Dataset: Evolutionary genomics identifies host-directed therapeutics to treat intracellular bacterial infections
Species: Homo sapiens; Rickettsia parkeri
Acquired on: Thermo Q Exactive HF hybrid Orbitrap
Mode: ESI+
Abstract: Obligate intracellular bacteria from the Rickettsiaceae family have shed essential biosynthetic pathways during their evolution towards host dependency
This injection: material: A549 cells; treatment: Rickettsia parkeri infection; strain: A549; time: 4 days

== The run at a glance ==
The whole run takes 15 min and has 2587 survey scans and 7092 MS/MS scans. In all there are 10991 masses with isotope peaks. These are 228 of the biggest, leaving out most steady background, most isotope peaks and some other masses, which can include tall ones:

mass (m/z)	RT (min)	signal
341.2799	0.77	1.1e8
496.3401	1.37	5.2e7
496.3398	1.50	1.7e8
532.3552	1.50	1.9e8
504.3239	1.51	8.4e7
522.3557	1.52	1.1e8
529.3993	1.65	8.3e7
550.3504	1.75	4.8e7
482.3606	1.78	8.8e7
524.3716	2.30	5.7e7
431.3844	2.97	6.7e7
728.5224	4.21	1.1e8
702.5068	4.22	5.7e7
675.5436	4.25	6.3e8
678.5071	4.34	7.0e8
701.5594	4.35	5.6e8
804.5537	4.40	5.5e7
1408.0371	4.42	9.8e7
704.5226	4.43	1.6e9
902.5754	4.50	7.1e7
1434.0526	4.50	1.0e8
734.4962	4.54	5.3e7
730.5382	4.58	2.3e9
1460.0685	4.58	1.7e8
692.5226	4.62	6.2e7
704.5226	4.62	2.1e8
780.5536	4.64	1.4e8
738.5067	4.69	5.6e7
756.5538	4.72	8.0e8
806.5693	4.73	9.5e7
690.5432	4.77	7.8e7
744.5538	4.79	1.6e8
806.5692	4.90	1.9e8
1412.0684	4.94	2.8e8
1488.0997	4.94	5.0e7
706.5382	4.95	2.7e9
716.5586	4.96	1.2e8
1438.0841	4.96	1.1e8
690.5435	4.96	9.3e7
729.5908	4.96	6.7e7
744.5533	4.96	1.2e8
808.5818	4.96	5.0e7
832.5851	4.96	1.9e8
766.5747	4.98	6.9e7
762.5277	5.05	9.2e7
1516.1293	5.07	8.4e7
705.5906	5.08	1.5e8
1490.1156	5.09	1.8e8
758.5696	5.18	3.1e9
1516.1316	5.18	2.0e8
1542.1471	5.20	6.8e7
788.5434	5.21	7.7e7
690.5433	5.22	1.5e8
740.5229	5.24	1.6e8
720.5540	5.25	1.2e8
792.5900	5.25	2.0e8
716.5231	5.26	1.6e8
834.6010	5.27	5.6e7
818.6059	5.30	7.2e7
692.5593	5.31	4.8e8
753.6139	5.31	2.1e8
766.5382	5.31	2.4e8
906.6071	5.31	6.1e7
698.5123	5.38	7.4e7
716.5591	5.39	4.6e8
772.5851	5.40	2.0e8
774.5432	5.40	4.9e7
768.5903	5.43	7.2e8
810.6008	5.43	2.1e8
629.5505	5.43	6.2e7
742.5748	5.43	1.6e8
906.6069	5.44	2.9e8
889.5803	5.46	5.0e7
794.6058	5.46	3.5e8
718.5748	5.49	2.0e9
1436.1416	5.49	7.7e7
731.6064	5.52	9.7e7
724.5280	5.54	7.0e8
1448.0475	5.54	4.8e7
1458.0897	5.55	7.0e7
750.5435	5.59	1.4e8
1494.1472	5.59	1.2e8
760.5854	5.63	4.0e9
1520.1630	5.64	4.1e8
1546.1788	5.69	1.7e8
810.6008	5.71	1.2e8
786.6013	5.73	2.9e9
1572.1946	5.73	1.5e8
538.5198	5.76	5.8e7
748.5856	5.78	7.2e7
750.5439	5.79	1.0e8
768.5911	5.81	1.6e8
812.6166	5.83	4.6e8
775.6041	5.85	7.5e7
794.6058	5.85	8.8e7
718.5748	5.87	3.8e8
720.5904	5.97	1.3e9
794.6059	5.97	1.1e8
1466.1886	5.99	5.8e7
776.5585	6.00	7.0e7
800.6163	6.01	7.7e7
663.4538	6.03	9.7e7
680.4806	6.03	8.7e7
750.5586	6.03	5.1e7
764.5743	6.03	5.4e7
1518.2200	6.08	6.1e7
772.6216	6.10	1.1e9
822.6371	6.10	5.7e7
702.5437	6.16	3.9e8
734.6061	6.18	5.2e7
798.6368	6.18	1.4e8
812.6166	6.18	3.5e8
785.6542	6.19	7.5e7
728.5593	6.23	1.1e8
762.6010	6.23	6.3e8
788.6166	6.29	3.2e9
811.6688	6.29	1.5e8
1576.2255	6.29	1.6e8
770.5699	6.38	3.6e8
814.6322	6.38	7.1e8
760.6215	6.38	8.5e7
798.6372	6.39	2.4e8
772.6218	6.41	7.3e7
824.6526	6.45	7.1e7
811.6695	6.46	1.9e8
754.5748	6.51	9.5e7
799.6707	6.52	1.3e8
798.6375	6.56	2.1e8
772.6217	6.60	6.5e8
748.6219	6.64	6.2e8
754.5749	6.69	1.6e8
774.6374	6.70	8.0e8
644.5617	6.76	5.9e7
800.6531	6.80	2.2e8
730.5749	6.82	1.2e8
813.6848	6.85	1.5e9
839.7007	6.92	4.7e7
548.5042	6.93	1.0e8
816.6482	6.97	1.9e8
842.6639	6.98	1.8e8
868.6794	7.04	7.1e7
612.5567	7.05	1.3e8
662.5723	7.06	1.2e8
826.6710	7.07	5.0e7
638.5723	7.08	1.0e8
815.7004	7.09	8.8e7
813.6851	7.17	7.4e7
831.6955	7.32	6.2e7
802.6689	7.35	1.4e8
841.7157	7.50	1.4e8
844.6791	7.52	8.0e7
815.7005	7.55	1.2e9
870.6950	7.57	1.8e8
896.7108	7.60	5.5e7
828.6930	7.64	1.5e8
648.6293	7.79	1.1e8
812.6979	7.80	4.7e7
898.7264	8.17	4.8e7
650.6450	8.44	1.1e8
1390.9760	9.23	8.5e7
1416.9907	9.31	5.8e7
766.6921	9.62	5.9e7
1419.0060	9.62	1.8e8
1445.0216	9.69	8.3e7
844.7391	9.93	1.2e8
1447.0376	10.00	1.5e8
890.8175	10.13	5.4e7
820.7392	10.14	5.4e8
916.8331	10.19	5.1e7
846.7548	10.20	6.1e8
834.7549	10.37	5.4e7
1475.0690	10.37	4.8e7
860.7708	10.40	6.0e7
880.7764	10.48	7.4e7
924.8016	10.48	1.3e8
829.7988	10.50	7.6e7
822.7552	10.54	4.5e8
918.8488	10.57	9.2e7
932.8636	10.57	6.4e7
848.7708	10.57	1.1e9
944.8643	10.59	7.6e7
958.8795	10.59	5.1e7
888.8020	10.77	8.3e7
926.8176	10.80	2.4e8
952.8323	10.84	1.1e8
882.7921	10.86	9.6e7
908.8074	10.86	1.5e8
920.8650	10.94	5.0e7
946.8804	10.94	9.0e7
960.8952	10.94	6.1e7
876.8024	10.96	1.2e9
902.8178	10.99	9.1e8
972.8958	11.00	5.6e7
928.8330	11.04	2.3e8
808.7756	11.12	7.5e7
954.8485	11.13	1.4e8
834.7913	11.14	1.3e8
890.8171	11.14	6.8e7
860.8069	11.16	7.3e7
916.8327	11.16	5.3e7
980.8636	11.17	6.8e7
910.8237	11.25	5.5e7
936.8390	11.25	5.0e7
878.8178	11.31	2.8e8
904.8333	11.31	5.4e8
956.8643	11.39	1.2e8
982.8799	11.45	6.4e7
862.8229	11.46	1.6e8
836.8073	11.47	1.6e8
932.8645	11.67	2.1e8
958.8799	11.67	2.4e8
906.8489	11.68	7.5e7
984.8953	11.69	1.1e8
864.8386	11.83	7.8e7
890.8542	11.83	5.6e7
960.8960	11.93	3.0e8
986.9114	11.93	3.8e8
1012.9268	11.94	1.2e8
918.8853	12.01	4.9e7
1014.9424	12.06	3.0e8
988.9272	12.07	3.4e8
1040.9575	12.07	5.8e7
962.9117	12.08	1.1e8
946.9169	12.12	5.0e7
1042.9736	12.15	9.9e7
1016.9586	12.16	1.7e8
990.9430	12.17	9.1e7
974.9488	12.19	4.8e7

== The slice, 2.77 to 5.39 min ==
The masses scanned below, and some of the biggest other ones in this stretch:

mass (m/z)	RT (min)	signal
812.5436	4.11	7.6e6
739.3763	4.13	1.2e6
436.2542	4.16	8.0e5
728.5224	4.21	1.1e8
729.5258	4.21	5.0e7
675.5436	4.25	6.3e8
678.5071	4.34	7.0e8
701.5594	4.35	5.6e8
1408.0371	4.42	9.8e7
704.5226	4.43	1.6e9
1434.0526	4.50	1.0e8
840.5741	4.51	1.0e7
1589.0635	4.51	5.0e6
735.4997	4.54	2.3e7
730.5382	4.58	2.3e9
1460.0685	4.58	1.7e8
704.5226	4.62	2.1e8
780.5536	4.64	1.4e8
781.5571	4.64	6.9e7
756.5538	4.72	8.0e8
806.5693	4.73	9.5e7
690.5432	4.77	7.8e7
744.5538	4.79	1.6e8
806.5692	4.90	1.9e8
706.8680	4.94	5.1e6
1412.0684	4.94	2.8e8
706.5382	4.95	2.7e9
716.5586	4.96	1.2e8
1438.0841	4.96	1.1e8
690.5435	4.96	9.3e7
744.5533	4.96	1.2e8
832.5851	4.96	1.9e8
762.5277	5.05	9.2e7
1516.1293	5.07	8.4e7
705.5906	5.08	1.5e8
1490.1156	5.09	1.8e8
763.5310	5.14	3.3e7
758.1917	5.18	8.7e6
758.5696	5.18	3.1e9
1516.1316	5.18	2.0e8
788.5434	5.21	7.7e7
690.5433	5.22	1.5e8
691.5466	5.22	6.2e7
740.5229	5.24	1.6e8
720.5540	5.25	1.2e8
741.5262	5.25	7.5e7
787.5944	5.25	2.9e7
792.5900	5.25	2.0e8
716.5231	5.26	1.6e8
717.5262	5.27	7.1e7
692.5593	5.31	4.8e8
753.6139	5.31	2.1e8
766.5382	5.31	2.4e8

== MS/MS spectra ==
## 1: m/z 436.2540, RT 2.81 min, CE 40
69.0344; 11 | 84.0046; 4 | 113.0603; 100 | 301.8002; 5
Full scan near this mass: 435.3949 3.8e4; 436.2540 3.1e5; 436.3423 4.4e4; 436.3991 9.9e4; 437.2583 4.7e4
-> Ion C20H38NO9+, likely [M+NH4]+ of C20H34O9; structure open. Class: Carboxylic acids and derivatives.
Chance of each structure for C20H34O9 [M+NH4]+: C=C(C)C(=O)OCCOCCOCCOCCOCCOCCOC(=O)C(=C)C 56%; none of these 44%

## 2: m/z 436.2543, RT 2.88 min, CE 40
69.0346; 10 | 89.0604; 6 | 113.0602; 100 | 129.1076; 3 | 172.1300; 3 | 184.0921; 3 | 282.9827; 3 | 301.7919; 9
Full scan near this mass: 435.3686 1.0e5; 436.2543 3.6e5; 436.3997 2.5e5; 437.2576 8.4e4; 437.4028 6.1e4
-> Ion C20H38NO9+, likely [M+NH4]+ of C20H34O9; structure open. Class: Carboxylic acids and derivatives.
Chance of each structure for C20H34O9 [M+NH4]+: C=C(C)C(=O)OCCOCCOCCOCCOCCOCCOC(=O)C(=C)C 56%; none of these 44%

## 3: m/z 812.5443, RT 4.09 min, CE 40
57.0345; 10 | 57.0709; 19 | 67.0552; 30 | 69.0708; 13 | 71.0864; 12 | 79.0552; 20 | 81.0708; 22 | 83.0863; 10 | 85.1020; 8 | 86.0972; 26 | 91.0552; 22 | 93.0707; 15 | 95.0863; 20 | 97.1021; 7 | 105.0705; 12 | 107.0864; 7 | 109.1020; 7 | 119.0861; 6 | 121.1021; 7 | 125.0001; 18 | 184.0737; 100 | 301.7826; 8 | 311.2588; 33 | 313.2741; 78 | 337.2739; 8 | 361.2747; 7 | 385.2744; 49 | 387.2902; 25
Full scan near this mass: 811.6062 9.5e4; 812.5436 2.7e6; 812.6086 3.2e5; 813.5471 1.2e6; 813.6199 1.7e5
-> Probably PS 38:4, C44H78NO10P, as [M+H]+.

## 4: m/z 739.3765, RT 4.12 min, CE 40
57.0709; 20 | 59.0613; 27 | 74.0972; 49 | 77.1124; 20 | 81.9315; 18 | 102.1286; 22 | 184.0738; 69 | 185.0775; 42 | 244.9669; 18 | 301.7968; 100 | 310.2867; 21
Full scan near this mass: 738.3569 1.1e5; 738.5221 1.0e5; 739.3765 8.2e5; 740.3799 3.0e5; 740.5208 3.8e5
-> Small ions: 102.1286 C6H16N+, 74.0972 C4H12N+, 59.0613 C2H7N2+.

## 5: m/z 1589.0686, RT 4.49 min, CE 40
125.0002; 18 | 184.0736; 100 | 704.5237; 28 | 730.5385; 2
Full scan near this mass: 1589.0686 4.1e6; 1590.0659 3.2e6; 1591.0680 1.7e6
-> Probably PS 36:3, C42H76NO10P, as [2M+NH4]+. Another ion of the same compound would help confirm this.

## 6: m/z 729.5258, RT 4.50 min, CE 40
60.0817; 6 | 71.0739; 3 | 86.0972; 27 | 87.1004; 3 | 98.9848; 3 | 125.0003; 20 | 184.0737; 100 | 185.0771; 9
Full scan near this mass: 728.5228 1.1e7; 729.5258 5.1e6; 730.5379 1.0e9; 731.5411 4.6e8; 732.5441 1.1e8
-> Probably PC 32:3, C40H74NO8P, as [M+H]+. The selected precursor is its M+1 isotope peak.

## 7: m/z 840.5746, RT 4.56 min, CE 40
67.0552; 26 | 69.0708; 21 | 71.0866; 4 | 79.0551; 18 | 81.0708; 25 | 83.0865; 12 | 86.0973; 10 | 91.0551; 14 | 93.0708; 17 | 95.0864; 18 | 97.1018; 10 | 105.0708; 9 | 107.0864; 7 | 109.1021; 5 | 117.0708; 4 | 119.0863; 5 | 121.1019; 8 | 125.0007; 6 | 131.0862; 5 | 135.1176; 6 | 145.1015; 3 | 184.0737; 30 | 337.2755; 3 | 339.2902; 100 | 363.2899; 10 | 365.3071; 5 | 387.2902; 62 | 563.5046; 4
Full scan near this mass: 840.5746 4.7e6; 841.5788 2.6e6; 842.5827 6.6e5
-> Tentative composition C46H83NO10P+. Class: Glycerophospholipids.

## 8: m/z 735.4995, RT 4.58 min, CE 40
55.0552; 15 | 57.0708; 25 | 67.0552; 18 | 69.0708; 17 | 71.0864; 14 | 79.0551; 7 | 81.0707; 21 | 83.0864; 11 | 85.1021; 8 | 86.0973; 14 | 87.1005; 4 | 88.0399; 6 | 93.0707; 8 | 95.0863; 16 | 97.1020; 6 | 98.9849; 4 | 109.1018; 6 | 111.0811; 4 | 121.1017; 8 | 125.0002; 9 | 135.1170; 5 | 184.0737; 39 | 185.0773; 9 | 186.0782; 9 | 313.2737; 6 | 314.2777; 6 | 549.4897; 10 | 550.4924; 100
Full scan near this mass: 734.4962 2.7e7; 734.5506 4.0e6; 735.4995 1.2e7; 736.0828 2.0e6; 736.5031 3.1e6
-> Lipid PS 32:1 (C38H72NO10P, [M+H]+); chains and positions are not fixed. The selected precursor is its M+1 isotope peak.

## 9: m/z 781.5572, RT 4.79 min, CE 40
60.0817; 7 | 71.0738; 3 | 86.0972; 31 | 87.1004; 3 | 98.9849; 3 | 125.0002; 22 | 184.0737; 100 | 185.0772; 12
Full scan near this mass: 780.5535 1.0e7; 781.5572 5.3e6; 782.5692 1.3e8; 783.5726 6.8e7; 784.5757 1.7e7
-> Composition C44H79NO8P+; not identified further. Class: Glycerophospholipids. The selected precursor is its M+1 isotope peak.

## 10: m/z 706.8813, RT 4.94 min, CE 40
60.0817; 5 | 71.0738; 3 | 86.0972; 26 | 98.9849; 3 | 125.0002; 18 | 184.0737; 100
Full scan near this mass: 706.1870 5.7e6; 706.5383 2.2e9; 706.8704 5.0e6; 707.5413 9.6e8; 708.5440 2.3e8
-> Small ions: 86.0972 C5H12N+, 60.0817 C3H10N+.

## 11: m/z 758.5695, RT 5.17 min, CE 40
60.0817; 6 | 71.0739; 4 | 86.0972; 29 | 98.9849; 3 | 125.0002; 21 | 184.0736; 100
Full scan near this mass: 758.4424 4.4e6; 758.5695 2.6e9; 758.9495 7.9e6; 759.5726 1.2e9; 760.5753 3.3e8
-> Assigned product ions: 184.0736 C5H15NO4P+, 86.0972 C5H12N+. Lipid: PC 34:2 (C42H80NO8P, [M+H]+). Sum composition; the individual chains are not resolved.

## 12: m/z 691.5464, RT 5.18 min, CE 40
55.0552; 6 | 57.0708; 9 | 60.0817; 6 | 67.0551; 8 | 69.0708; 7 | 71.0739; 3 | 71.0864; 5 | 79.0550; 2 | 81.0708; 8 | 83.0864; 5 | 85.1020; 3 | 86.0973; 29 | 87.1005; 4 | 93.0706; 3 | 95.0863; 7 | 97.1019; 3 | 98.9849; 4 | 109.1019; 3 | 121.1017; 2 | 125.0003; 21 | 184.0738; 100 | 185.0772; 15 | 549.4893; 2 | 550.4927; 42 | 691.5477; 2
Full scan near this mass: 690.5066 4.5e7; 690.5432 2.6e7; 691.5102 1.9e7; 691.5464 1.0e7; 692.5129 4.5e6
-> Probably PC O-30:1, C38H76NO7P, as [M+H]+. The selected precursor is its M+1 isotope peak. The spectrum may be mixed.

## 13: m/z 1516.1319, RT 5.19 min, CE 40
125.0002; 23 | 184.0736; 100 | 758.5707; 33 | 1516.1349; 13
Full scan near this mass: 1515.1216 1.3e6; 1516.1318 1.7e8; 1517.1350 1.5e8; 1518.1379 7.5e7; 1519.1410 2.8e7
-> Elutes with scan 11, and the two masses fit one molecule, C42H80NO8P, as [M+H]+ there and [2M+H]+ here. Lipid PC 34:2 (C42H80NO8P, [2M+H]+); chains and positions are not fixed. Another ion of the same compound would help confirm this.

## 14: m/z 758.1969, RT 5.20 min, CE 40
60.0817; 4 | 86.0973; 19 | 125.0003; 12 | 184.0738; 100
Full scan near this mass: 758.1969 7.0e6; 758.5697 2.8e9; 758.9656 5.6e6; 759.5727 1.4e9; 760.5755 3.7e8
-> Small ions: 86.0973 C5H12N+. Ranked ion formulas (unconfirmed): C26H41NNaO23+, score 0.21. The spectrum may be mixed.

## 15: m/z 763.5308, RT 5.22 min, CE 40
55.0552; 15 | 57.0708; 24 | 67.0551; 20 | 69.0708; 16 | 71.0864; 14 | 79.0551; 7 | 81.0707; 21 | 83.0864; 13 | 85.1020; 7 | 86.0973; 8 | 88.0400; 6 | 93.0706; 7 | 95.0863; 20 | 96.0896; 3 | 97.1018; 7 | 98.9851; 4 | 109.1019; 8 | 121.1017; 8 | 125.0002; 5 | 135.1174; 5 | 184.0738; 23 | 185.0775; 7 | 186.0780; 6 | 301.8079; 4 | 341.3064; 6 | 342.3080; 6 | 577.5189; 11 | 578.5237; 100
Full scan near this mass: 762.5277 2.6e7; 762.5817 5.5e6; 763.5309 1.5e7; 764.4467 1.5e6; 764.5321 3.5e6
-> Lipid PS 34:1 (C40H76NO10P, [M+H]+); chains and positions are not fixed. The selected precursor is its M+1 isotope peak.

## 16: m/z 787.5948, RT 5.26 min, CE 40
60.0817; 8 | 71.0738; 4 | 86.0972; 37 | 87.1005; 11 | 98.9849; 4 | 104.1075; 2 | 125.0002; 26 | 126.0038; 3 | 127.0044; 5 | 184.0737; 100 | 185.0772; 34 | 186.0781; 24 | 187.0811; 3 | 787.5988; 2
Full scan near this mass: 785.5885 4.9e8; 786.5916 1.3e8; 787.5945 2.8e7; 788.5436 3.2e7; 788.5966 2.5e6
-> Tentative composition C43H84N2O8P+. Another ion of the same compound would help confirm this.

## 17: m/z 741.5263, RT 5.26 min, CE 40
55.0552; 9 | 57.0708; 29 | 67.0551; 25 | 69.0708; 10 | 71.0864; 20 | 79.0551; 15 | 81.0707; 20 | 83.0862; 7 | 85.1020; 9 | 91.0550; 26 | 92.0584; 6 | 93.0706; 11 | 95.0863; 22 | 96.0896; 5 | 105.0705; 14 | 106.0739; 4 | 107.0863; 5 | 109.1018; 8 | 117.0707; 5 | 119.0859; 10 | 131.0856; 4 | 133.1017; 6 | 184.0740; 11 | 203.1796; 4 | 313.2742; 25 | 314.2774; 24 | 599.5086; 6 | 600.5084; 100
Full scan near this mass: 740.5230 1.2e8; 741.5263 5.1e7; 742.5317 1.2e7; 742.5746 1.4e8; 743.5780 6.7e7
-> Composition C41H75NO8P+; not identified further. Class: Glycerophospholipids. The selected precursor is its M+1 isotope peak.

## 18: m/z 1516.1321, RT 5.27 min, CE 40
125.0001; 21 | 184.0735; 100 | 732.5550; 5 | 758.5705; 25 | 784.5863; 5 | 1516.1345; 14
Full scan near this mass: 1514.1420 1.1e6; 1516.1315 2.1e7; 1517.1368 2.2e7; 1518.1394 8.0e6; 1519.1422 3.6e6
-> Elutes with scan 11, and together they fit one molecule, C42H80NO8P, as [M+H]+ there and [2M+H]+ here. Lipid PC 34:2 (C42H80NO8P, [2M+H]+); chains and positions are not fixed. Another ion of the same compound would help confirm this.

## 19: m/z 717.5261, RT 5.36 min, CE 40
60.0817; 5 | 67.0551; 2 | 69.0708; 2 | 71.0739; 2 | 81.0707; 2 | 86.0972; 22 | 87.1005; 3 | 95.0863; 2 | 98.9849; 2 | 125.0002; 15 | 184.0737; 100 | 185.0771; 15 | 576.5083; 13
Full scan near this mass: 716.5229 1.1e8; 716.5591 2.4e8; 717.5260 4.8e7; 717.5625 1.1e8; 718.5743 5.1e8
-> Composition C39H75NO8P+; not identified further. Class: Glycerophospholipids. The selected precursor is its M+1 isotope peak. The spectrum may be mixed.

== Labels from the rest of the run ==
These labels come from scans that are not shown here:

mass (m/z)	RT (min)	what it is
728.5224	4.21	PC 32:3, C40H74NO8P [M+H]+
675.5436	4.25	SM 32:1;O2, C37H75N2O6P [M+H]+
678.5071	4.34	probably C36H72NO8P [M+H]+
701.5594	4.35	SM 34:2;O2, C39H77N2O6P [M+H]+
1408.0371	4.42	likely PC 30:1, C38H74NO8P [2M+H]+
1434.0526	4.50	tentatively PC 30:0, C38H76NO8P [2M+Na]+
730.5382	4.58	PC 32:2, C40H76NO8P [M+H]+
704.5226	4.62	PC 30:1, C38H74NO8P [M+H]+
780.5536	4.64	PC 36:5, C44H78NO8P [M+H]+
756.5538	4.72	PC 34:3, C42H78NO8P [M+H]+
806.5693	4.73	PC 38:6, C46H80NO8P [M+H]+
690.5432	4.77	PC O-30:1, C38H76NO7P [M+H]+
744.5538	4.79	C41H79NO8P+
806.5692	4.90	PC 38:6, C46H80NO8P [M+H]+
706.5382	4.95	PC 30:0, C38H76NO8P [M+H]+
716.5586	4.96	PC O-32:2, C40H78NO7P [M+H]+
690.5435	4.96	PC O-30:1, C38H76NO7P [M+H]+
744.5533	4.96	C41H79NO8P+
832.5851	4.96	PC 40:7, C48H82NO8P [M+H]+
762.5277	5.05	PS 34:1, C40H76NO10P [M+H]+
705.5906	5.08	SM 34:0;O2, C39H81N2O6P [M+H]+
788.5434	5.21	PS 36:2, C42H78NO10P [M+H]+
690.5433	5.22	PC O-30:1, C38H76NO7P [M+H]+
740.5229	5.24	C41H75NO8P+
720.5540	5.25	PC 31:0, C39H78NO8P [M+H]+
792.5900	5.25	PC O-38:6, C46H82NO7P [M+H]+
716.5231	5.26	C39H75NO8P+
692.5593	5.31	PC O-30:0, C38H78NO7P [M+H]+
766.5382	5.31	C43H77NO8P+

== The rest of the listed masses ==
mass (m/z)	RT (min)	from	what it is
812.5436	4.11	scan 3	likely PS 38:4, C44H78NO10P [M+H]+
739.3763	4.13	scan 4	unassigned
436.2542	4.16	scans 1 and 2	probably C20H34O9 [M+NH4]+
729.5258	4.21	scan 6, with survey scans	probably an isotope peak of 728.5224
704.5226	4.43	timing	probably [M+H]+ of the molecule that gives 1408.0371 (likely PC 30:1)
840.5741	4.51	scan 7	tentatively C46H83NO10P+
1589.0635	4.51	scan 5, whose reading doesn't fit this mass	unassigned
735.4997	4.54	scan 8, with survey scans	probably an isotope peak of 734.4962
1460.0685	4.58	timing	probably [2M+H]+ of the molecule that gives 730.5382 (PC 32:2)
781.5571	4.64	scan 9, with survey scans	probably an isotope peak of 780.5536
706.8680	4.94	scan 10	unassigned
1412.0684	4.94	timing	probably [2M+H]+ of the molecule that gives 706.5382 (PC 30:0)
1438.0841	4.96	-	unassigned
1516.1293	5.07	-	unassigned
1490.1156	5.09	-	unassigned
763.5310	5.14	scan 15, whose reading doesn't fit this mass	unassigned
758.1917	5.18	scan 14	unassigned
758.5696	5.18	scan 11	PC 34:2, C42H80NO8P [M+H]+
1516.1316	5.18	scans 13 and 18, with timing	probably [2M+H]+ of the molecule that gives 758.5696 (PC 34:2)
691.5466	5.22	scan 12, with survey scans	probably an isotope peak of 690.5433
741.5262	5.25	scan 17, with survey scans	probably an isotope peak of 740.5229
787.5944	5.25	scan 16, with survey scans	probably an isotope peak of 784.5853, and not the ion that its scan alone suggests
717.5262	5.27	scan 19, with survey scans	probably an isotope peak of 716.5231
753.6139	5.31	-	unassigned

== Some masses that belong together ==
- At 4.42 min, 2 masses probably come from one molecule, likely PC 30:1 (C38H74NO8P): 1408.0371 [2M+H]+ and 704.5226 [M+H]+.
- At 4.58 min, 2 masses probably come from one molecule, PC 32:2 (C40H76NO8P): 730.5382 [M+H]+ and 1460.0685 [2M+H]+.
- At 4.95 min, 2 masses probably come from one molecule, PC 30:0 (C38H76NO8P): 706.5382 [M+H]+ and 1412.0684 [2M+H]+.
- At 5.18 min, 2 masses probably come from one molecule, PC 34:2 (C42H80NO8P): 758.5696 [M+H]+ and 1516.1316 [2M+H]+.